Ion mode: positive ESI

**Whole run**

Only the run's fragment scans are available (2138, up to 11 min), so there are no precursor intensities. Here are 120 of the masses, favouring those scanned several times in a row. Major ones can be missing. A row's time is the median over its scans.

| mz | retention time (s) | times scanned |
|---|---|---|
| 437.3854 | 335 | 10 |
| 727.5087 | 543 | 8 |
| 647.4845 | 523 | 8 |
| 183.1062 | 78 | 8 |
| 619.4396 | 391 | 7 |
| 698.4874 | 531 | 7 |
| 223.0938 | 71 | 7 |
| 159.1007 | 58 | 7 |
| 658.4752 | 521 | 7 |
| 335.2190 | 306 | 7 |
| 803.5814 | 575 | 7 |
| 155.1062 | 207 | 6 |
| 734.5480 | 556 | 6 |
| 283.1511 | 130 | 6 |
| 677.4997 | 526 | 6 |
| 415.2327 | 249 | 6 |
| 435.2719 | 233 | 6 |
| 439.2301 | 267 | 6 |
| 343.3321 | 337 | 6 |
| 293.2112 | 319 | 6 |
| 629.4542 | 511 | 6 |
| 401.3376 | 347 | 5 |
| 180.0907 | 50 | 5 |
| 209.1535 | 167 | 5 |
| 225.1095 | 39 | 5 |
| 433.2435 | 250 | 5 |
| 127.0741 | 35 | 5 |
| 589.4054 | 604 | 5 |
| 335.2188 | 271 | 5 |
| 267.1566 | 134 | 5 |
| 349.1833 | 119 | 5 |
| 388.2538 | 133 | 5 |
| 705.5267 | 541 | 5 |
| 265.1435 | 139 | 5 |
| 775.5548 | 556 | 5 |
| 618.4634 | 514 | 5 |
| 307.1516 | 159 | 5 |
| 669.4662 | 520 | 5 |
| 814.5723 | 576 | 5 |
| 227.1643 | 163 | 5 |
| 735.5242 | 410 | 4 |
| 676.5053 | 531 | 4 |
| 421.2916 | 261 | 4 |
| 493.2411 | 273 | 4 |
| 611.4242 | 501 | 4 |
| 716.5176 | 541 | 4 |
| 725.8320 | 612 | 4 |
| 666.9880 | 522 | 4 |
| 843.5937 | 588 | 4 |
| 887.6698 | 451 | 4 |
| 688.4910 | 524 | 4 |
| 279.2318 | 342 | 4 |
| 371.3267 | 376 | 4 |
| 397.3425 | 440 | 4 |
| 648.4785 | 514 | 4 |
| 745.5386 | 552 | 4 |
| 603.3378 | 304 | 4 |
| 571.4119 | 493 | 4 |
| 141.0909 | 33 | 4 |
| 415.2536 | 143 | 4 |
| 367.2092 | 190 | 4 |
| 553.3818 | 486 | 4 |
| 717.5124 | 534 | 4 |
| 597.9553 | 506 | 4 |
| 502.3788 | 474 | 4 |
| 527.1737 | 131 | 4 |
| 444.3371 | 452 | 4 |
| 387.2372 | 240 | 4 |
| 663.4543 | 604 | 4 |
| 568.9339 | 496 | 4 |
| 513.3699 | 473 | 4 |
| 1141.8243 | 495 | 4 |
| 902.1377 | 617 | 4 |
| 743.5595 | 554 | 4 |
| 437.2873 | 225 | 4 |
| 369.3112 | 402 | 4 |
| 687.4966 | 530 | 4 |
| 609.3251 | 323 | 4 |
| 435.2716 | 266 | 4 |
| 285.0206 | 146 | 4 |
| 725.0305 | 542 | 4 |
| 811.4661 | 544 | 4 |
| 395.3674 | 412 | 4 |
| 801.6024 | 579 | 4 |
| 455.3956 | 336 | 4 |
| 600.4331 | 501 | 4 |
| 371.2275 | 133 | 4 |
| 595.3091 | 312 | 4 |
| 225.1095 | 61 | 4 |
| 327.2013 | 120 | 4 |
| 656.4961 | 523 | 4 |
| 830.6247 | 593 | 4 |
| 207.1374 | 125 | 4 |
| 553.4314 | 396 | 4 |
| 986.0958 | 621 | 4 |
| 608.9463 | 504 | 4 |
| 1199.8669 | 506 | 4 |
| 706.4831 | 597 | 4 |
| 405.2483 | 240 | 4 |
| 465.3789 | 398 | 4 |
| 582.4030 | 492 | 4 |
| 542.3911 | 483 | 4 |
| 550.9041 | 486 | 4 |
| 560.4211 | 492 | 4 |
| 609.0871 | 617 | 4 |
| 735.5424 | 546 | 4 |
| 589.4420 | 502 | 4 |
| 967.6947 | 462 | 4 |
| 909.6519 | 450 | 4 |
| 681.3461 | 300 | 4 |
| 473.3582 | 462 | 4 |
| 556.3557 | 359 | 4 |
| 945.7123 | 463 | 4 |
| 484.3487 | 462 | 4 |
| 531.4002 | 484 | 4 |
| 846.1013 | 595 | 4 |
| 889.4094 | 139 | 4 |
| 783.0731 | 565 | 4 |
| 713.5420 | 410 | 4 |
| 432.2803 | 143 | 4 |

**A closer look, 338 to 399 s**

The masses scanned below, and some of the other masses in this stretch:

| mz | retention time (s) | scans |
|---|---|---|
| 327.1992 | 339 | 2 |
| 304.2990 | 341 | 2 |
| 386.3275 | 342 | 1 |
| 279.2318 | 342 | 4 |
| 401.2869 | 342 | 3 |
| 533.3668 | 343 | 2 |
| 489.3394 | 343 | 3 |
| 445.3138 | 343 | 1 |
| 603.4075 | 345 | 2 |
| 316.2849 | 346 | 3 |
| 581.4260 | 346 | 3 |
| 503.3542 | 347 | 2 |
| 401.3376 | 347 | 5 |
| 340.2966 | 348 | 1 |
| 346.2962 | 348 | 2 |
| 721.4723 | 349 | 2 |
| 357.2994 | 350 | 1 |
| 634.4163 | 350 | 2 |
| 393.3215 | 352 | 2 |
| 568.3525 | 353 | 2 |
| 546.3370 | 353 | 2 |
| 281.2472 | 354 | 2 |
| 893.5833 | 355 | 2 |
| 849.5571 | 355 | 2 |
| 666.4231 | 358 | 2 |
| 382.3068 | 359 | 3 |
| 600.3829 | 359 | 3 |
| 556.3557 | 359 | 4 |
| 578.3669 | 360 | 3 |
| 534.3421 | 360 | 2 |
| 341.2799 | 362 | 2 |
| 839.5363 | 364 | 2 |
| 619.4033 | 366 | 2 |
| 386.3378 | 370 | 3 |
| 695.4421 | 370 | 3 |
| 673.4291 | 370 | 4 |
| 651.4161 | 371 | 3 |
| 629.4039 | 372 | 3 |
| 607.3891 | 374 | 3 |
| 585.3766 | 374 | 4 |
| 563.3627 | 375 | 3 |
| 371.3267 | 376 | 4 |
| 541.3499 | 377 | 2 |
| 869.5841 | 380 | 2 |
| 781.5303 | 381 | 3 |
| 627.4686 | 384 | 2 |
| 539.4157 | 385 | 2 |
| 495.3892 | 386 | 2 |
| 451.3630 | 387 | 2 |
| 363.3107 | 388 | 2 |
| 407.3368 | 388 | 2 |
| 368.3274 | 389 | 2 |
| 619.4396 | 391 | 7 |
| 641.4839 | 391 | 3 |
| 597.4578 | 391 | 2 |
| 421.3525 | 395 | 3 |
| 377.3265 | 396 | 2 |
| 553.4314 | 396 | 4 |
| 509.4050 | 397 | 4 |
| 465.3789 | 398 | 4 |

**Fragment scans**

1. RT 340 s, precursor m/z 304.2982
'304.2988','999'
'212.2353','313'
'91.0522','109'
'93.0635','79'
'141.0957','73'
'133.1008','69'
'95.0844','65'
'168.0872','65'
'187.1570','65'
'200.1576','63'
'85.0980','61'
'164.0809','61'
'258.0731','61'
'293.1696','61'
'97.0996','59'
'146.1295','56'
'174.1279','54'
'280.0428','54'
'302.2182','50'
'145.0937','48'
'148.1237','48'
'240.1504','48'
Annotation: Ion formula probably C21H38N+. A better scan would help confirm this.

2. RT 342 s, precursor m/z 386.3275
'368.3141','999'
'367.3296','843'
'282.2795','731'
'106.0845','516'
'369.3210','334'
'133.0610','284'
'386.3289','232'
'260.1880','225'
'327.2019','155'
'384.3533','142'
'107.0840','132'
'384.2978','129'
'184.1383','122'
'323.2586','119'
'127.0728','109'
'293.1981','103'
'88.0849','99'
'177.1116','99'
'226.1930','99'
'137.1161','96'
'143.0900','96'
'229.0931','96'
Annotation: Ion formula probably C22H44NO4+.

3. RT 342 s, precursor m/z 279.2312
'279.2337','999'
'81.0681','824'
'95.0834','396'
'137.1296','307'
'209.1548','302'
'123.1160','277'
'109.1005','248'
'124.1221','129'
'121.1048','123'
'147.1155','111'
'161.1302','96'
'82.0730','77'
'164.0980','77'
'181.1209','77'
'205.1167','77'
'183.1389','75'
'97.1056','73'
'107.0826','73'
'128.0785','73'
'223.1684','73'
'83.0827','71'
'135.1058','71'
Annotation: By mass alone: 123.1160 C9H15+, 109.1005 C8H13+.

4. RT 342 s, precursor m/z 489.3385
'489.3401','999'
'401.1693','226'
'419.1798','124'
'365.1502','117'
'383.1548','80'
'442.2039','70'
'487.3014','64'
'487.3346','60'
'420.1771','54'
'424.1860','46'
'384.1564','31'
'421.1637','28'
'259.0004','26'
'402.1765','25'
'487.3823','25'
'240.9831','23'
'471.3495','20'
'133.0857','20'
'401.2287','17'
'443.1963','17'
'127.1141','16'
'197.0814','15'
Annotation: Ion formula probably C24H50NaO8+. This ion alone may not settle the call.

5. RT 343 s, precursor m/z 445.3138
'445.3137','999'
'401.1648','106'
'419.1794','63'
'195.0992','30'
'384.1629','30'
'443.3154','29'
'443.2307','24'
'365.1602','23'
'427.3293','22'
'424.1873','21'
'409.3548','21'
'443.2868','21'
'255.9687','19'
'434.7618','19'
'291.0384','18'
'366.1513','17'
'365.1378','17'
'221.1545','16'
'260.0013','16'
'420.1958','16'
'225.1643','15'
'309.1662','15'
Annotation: Composition C22H46NaO7+; not identified further. This ion alone may not settle the call.

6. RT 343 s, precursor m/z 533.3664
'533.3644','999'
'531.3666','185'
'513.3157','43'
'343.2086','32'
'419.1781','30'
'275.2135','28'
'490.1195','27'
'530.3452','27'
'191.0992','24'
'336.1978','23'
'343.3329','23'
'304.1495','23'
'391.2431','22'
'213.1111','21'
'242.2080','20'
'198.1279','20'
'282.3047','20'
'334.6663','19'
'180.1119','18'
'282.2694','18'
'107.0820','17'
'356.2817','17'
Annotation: Ion formula probably C26H54NaO9+. This ion alone may not settle the call.

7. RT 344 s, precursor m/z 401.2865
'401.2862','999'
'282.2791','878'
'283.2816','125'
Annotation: Composition C20H42NaO6+; not identified further. This ion alone may not settle the call.

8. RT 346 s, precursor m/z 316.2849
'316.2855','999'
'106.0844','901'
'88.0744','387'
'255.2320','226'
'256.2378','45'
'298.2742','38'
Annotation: Composition C18H38NO3+; not identified further. A better scan would help confirm this.

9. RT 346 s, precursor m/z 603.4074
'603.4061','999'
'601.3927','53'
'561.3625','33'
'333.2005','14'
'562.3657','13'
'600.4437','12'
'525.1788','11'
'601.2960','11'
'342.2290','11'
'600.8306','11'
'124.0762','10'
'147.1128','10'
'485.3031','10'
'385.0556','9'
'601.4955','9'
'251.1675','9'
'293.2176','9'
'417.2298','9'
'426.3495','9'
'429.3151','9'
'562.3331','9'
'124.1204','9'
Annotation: Ion formula probably C30H60NaO10+. This ion alone may not settle the call.

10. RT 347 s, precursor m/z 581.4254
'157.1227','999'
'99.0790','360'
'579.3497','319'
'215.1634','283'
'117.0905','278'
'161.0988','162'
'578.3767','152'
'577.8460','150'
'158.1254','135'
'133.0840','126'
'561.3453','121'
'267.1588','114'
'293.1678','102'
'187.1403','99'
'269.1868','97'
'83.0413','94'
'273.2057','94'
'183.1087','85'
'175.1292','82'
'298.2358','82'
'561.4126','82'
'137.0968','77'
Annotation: Ion formula probably C30H61O10+. (p = 0.86).
Peak formulas, by exact mass:
117.0905 = C6H13O2+
137.0968 = C9H13O+
157.1227 = C9H17O2+
215.1634 = C12H23O3+
267.1588 = C15H23O4+
273.2057 = C15H29O4+

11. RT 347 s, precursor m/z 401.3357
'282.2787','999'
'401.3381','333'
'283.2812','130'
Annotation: Ion C22H45N2O4+, likely [M+H]+ of C22H44N2O4; structure open. A better scan would help confirm this. (p = 0.73).
Peak formulas, by exact mass:
282.2787 = C18H36NO+
401.3381 = precursor
Chance of each structure for C22H44N2O4 [M+H]+:
CCCCCCCCCCCCCCCC(=O)NCCN(CCO)CC(=O)O: 38%
none of these: 62%

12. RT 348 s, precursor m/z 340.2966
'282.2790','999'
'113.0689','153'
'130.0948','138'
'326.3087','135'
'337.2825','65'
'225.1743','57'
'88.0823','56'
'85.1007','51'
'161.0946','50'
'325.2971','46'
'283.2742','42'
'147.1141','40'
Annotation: Ion formula probably C19H38N3O2+. A better scan would help confirm this. (p = 0.79).
Peak formulas, by exact mass:
85.1007 = C6H13+
282.2790 = C18H36NO+
283.2742 = C17H35N2O+

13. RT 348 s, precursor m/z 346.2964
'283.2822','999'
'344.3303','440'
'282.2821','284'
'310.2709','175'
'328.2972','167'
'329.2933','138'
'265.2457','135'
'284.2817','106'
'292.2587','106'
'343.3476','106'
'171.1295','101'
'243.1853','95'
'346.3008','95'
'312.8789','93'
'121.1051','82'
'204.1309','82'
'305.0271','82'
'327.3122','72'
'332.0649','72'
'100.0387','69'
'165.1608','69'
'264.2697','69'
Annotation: Composition C19H40NO4+; not identified further. A better scan would help confirm this.

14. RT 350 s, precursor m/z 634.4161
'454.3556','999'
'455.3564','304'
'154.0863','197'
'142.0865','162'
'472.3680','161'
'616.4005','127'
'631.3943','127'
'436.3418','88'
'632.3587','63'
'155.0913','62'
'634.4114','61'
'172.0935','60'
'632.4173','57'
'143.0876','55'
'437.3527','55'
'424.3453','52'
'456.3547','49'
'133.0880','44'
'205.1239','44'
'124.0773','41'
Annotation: By mass alone: 154.0863 C8H12NO2+, 142.0865 C7H12NO2+.

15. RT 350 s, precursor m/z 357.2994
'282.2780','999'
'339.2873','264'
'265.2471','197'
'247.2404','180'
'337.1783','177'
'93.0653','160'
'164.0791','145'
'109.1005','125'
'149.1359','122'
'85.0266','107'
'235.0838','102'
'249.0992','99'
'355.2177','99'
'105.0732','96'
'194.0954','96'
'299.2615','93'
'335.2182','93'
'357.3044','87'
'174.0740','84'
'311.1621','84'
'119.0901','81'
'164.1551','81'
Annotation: Ion formula probably C21H41O4+.

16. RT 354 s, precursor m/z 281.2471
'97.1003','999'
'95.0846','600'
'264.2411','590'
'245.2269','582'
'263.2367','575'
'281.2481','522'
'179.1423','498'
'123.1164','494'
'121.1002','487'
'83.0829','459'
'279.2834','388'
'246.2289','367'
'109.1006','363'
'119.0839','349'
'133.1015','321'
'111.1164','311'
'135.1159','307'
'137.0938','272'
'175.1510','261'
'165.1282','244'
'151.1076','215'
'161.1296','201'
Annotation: Composition C18H33O2+; not identified further. (p = 1.00). Likely class: Fatty Acyls.
Peak formulas, by exact mass:
95.0846 = C7H11+
97.1003 = C7H13+
109.1006 = C8H13+
111.1164 = C8H15+
121.1002 = C9H13+
123.1164 = C9H15+
133.1015 = C10H13+
135.1159 = C10H15+
179.1423 = C12H19O+
245.2269 = C18H29+
263.2367 = C18H31O+
281.2481 = precursor

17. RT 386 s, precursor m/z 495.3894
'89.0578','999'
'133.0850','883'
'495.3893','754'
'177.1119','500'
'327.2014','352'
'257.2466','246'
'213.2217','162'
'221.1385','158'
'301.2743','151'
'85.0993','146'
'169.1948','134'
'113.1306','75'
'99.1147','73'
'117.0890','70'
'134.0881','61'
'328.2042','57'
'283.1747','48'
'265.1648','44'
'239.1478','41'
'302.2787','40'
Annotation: Ion C26H55O8+, likely [M+H]+ of C26H54O8; structure open. (p = 0.98).
Peak formulas, by exact mass:
133.0850 = C6H13O3+
169.1948 = C12H25+
177.1119 = C8H17O4+
213.2217 = C14H29O+
221.1385 = C10H21O5+
239.1478 = C10H23O6+
257.2466 = C16H33O2+
265.1648 = C12H25O6+
283.1747 = C12H27O7+
301.2743 = C18H37O3+
327.2014 = C14H31O8+
495.3893 = precursor
Chance of each structure for C26H54O8 [M+H]+:
Dodecylheptaglycol, CCCCCCCCCCCCOCCOCCOCCOCCOCCOCCOCCO: 48%
none of these: 52%

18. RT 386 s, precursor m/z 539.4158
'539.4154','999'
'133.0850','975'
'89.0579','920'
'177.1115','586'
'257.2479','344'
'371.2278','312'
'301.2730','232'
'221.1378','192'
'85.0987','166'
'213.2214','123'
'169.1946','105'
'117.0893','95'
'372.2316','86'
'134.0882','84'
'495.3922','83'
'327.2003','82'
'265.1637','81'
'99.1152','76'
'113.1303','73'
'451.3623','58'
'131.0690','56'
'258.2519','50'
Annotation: Tentatively Octaethylene glycol monododecyl ether, CCCCCCCCCCCCOCCOCCOCCOCCOCCOCCOCCOCCO or a related isomer (C28H58O9, [M+H]+). (p = 0.51). Likely class: Organooxygen compounds.
Peak formulas, by exact mass:
133.0850 = C6H13O3+
169.1946 = C12H25+
177.1115 = C8H17O4+
213.2214 = C14H29O+
221.1378 = C10H21O5+
257.2479 = C16H33O2+
265.1637 = C12H25O6+
301.2730 = C18H37O3+
327.2003 = C14H31O8+
371.2278 = C16H35O9+
451.3623 = C24H51O7+
539.4154 = precursor

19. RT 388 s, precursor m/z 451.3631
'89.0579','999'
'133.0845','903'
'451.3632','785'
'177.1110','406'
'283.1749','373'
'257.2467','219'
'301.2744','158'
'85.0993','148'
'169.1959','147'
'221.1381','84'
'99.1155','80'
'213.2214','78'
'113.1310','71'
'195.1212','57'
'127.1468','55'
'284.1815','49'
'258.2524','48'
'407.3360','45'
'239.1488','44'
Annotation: Composition C24H51O7+; not identified further. A better scan would help confirm this.

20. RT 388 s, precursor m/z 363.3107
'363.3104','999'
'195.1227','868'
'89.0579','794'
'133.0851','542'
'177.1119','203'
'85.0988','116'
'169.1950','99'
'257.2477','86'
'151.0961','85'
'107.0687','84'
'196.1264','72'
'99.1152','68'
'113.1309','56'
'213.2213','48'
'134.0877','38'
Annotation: Tentatively 3,6,9,12-Tetraoxatetracosan-1-ol, CCCCCCCCCCCCOCCOCCOCCOCCO or a related isomer (C20H42O5, [M+H]+). (p = 0.58). Likely class: Organooxygen compounds.
Peak formulas, by exact mass:
151.0961 = C6H15O4+
169.1950 = C12H25+
195.1227 = C8H19O5+
213.2213 = C14H29O+
257.2477 = C16H33O2+
363.3104 = precursor
Chance of each structure for C20H42O5 [M+H]+:
3,6,9,12-Tetraoxatetracosan-1-ol, CCCCCCCCCCCCOCCOCCOCCOCCO: 41%
none of these: 59%

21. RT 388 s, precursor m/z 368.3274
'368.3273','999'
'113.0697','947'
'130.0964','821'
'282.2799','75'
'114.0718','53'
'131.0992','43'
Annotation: Ion formula probably C21H42N3O2+. This ion alone may not settle the call.

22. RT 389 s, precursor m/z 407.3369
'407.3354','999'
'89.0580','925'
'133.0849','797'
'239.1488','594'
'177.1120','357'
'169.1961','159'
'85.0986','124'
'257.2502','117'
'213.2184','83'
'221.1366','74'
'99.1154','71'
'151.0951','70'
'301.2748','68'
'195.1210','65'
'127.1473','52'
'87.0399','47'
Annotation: Composition C22H47O6+; not identified further. A better scan would help confirm this. (p = 0.97).
Peak formulas, by exact mass:
127.1473 = C9H19+
239.1488 = C10H23O6+
407.3354 = precursor

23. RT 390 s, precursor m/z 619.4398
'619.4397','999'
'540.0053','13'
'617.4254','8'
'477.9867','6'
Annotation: Ion formula probably C31H64NaO10+. This ion alone may not settle the call.

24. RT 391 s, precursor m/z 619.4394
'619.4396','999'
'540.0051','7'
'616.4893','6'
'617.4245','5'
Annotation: Ion formula probably C31H64NaO10+. This ion alone may not settle the call.

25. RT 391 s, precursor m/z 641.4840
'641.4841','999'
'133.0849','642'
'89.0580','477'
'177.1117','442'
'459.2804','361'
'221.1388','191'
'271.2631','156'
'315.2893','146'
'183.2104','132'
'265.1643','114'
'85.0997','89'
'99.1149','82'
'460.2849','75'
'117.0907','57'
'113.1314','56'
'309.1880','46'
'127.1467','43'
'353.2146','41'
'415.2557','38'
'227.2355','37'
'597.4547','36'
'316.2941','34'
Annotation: Tentatively C13-Alcohol-10-ethoxylate, CCCCCCCCCCCCCOCCOCCOCCOCCOCCOCCOCCOCCOCCOCCO or a related isomer (C33H68O11, [M+H]+). (p = 0.51).
Peak formulas, by exact mass:
113.1314 = C8H17+
117.0907 = C6H13O2+
133.0849 = C6H13O3+
177.1117 = C8H17O4+
183.2104 = C13H27+
221.1388 = C10H21O5+
227.2355 = C15H31O+
265.1643 = C12H25O6+
271.2631 = C17H35O2+
315.2893 = C19H39O3+
459.2804 = C20H43O11+
597.4547 = C31H65O10+
641.4841 = precursor
Chance of each structure for C33H68O11 [M+H]+:
C13-Alcohol-10-ethoxylate, CCCCCCCCCCCCCOCCOCCOCCOCCOCCOCCOCCOCCOCCOCCO: 34%
CC(C)CCCCCCCCCCOCCOCCOCCOCCOCCOCCOCCOCCOCCOCCO: 3%
none of these: 63%

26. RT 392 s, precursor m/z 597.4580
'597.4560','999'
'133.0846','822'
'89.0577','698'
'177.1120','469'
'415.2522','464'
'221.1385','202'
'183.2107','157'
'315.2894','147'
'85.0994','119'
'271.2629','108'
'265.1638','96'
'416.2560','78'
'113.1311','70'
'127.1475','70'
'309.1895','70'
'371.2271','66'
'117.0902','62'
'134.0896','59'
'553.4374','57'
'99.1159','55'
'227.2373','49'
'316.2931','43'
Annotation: Ion C31H65O10+, likely [M+H]+ of C31H64O10; structure open. (p = 0.85). Likely class: Organooxygen compounds.
Peak formulas, by exact mass:
99.1159 = C7H15+
117.0902 = C6H13O2+
127.1475 = C9H19+
177.1120 = C8H17O4+
183.2107 = C13H27+
221.1385 = C10H21O5+
227.2373 = C15H31O+
265.1638 = C12H25O6+
271.2629 = C17H35O2+
309.1895 = C14H29O7+
315.2894 = C19H39O3+
371.2271 = C16H35O9+
415.2522 = C18H39O10+
597.4560 = precursor
Chance of each structure for C31H64O10 [M+H]+:
CCCCCCCCCCCCCOCCOCCOCCOCCOCCOCCOCCOCCOCCO: 35%
CCCCCCCCCCC(C)COCCOCCOCCOCCOCCOCCOCCOCCOCCO: 4%
CC(C)CCCCCCCCCCOCCOCCOCCOCCOCCOCCOCCOCCOCCO: 4%
CCCCCCCC(CCCCC)OCCOCCOCCOCCOCCOCCOCCOCCOCCO: 3%
none of these: 54%

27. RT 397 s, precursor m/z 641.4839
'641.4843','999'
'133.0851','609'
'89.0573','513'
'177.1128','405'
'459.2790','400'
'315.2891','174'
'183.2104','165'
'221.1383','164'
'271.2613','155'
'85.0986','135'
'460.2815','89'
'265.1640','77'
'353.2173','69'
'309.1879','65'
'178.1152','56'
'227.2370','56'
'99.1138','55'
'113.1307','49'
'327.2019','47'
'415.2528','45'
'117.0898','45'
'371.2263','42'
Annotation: Tentatively C13-Alcohol-10-ethoxylate, CCCCCCCCCCCCCOCCOCCOCCOCCOCCOCCOCCOCCOCCOCCO or a related isomer (C33H68O11, [M+H]+). (p = 0.51). Likely class: Organooxygen compounds.
Peak formulas, by exact mass:
133.0851 = C6H13O3+
183.2104 = C13H27+
221.1383 = C10H21O5+
227.2370 = C15H31O+
265.1640 = C12H25O6+
315.2891 = C19H39O3+
327.2019 = C14H31O8+
353.2173 = C16H33O8+
371.2263 = C16H35O9+
415.2528 = C18H39O10+
459.2790 = C20H43O11+
641.4843 = precursor
Chance of each structure for C33H68O11 [M+H]+:
C13-Alcohol-10-ethoxylate, CCCCCCCCCCCCCOCCOCCOCCOCCOCCOCCOCCOCCOCCOCCO: 34%
CC(C)CCCCCCCCCCOCCOCCOCCOCCOCCOCCOCCOCCOCCOCCO: 3%
none of these: 63%

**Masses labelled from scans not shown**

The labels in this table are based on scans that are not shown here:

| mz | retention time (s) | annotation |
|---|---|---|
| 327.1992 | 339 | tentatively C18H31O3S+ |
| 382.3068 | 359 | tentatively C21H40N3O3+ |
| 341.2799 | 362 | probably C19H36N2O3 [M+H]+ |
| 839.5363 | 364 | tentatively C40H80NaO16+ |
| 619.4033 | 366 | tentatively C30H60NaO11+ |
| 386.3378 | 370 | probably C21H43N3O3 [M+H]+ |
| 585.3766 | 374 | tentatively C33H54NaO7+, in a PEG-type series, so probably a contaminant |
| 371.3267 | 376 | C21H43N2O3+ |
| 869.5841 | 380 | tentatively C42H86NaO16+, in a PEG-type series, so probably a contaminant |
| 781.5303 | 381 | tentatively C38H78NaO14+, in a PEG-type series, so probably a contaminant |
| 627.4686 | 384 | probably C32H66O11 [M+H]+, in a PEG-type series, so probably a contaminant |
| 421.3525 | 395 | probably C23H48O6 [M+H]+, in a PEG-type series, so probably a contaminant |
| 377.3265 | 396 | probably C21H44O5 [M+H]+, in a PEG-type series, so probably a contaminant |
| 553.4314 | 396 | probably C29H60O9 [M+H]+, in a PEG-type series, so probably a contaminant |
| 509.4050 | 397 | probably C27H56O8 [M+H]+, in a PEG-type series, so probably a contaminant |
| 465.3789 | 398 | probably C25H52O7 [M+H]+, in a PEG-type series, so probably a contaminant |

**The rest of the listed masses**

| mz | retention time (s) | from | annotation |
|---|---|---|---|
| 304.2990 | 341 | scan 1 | tentatively C21H38N+ |
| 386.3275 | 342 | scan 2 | tentatively C22H44NO4+ |
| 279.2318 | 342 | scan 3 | unknown |
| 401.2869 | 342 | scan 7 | probably C20H42NaO6+ |
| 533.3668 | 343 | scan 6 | tentatively C26H54NaO9+ |
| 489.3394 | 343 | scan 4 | tentatively C24H50NaO8+ |
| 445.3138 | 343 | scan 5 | probably C22H46NaO7+ |
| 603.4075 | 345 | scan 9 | tentatively C30H60NaO10+ |
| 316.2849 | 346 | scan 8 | probably C18H38NO3+ |
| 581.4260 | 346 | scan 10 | tentatively C30H61O10+ |
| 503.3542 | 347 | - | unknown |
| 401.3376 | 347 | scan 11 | probably C22H44N2O4 [M+H]+ |
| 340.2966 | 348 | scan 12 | tentatively C19H38N3O2+ |
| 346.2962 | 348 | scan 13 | probably C19H40NO4+ |
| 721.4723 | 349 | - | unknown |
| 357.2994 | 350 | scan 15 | tentatively C21H41O4+ |
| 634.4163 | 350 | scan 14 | unknown |
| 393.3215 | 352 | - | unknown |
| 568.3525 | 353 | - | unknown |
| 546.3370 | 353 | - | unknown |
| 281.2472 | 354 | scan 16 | C18H33O2+ |
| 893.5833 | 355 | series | likely a PEG-type polymer or detergent, one of a series 44.026 Da apart in neutral mass |
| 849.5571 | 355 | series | likely a PEG-type polymer or detergent, one of a series 44.026 Da apart in neutral mass |
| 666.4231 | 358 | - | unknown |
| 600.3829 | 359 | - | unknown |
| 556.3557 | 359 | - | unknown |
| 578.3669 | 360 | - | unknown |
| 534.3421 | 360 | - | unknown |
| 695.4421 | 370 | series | likely a PEG-type polymer or detergent, one of a series 44.026 Da apart in neutral mass |
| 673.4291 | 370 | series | likely a PEG-type polymer or detergent, one of a series 44.026 Da apart in neutral mass |
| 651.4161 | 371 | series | likely a PEG-type polymer or detergent, one of a series 44.026 Da apart in neutral mass |
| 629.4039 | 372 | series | likely a PEG-type polymer or detergent, one of a series 44.026 Da apart in neutral mass |
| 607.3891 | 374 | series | likely a PEG-type polymer or detergent, one of a series 44.026 Da apart in neutral mass |
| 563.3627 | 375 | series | likely a PEG-type polymer or detergent, one of a series 44.026 Da apart in neutral mass |
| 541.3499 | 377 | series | likely a PEG-type polymer or detergent, one of a series 44.026 Da apart in neutral mass |
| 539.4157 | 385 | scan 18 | tentatively Octaethylene glycol monododecyl ether or an isomer, C28H58O9 [M+H]+, usually a lab contaminant |
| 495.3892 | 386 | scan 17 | probably C26H54O8 [M+H]+, in a PEG-type series, so probably a contaminant |
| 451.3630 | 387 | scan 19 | probably C24H51O7+, in a PEG-type series, so probably a contaminant |
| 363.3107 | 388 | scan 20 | tentatively 3,6,9,12-Tetraoxatetracosan-1-ol or an isomer, C20H42O5 [M+H]+, usually a lab contaminant |
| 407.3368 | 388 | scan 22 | probably C22H47O6+, in a PEG-type series, so probably a contaminant |
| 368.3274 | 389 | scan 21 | tentatively C21H42N3O2+ |
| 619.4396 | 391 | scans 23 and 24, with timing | probably [M+Na]+ of the molecule that gives 597.4578 (C31H64O10), in a PEG-type series, so probably a contaminant |
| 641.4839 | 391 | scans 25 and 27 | tentatively C13-Alcohol-10-ethoxylate or an isomer, C33H68O11 [M+H]+, usually a lab contaminant |
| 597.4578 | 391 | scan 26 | probably C31H64O10 [M+H]+, in a PEG-type series, so probably a contaminant |

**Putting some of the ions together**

- At 391 s, 2 masses probably come from one molecule, C31H64O10, in a PEG-type series, so probably a contaminant: 597.4578 [M+H]+ and 619.4396 [M+Na]+.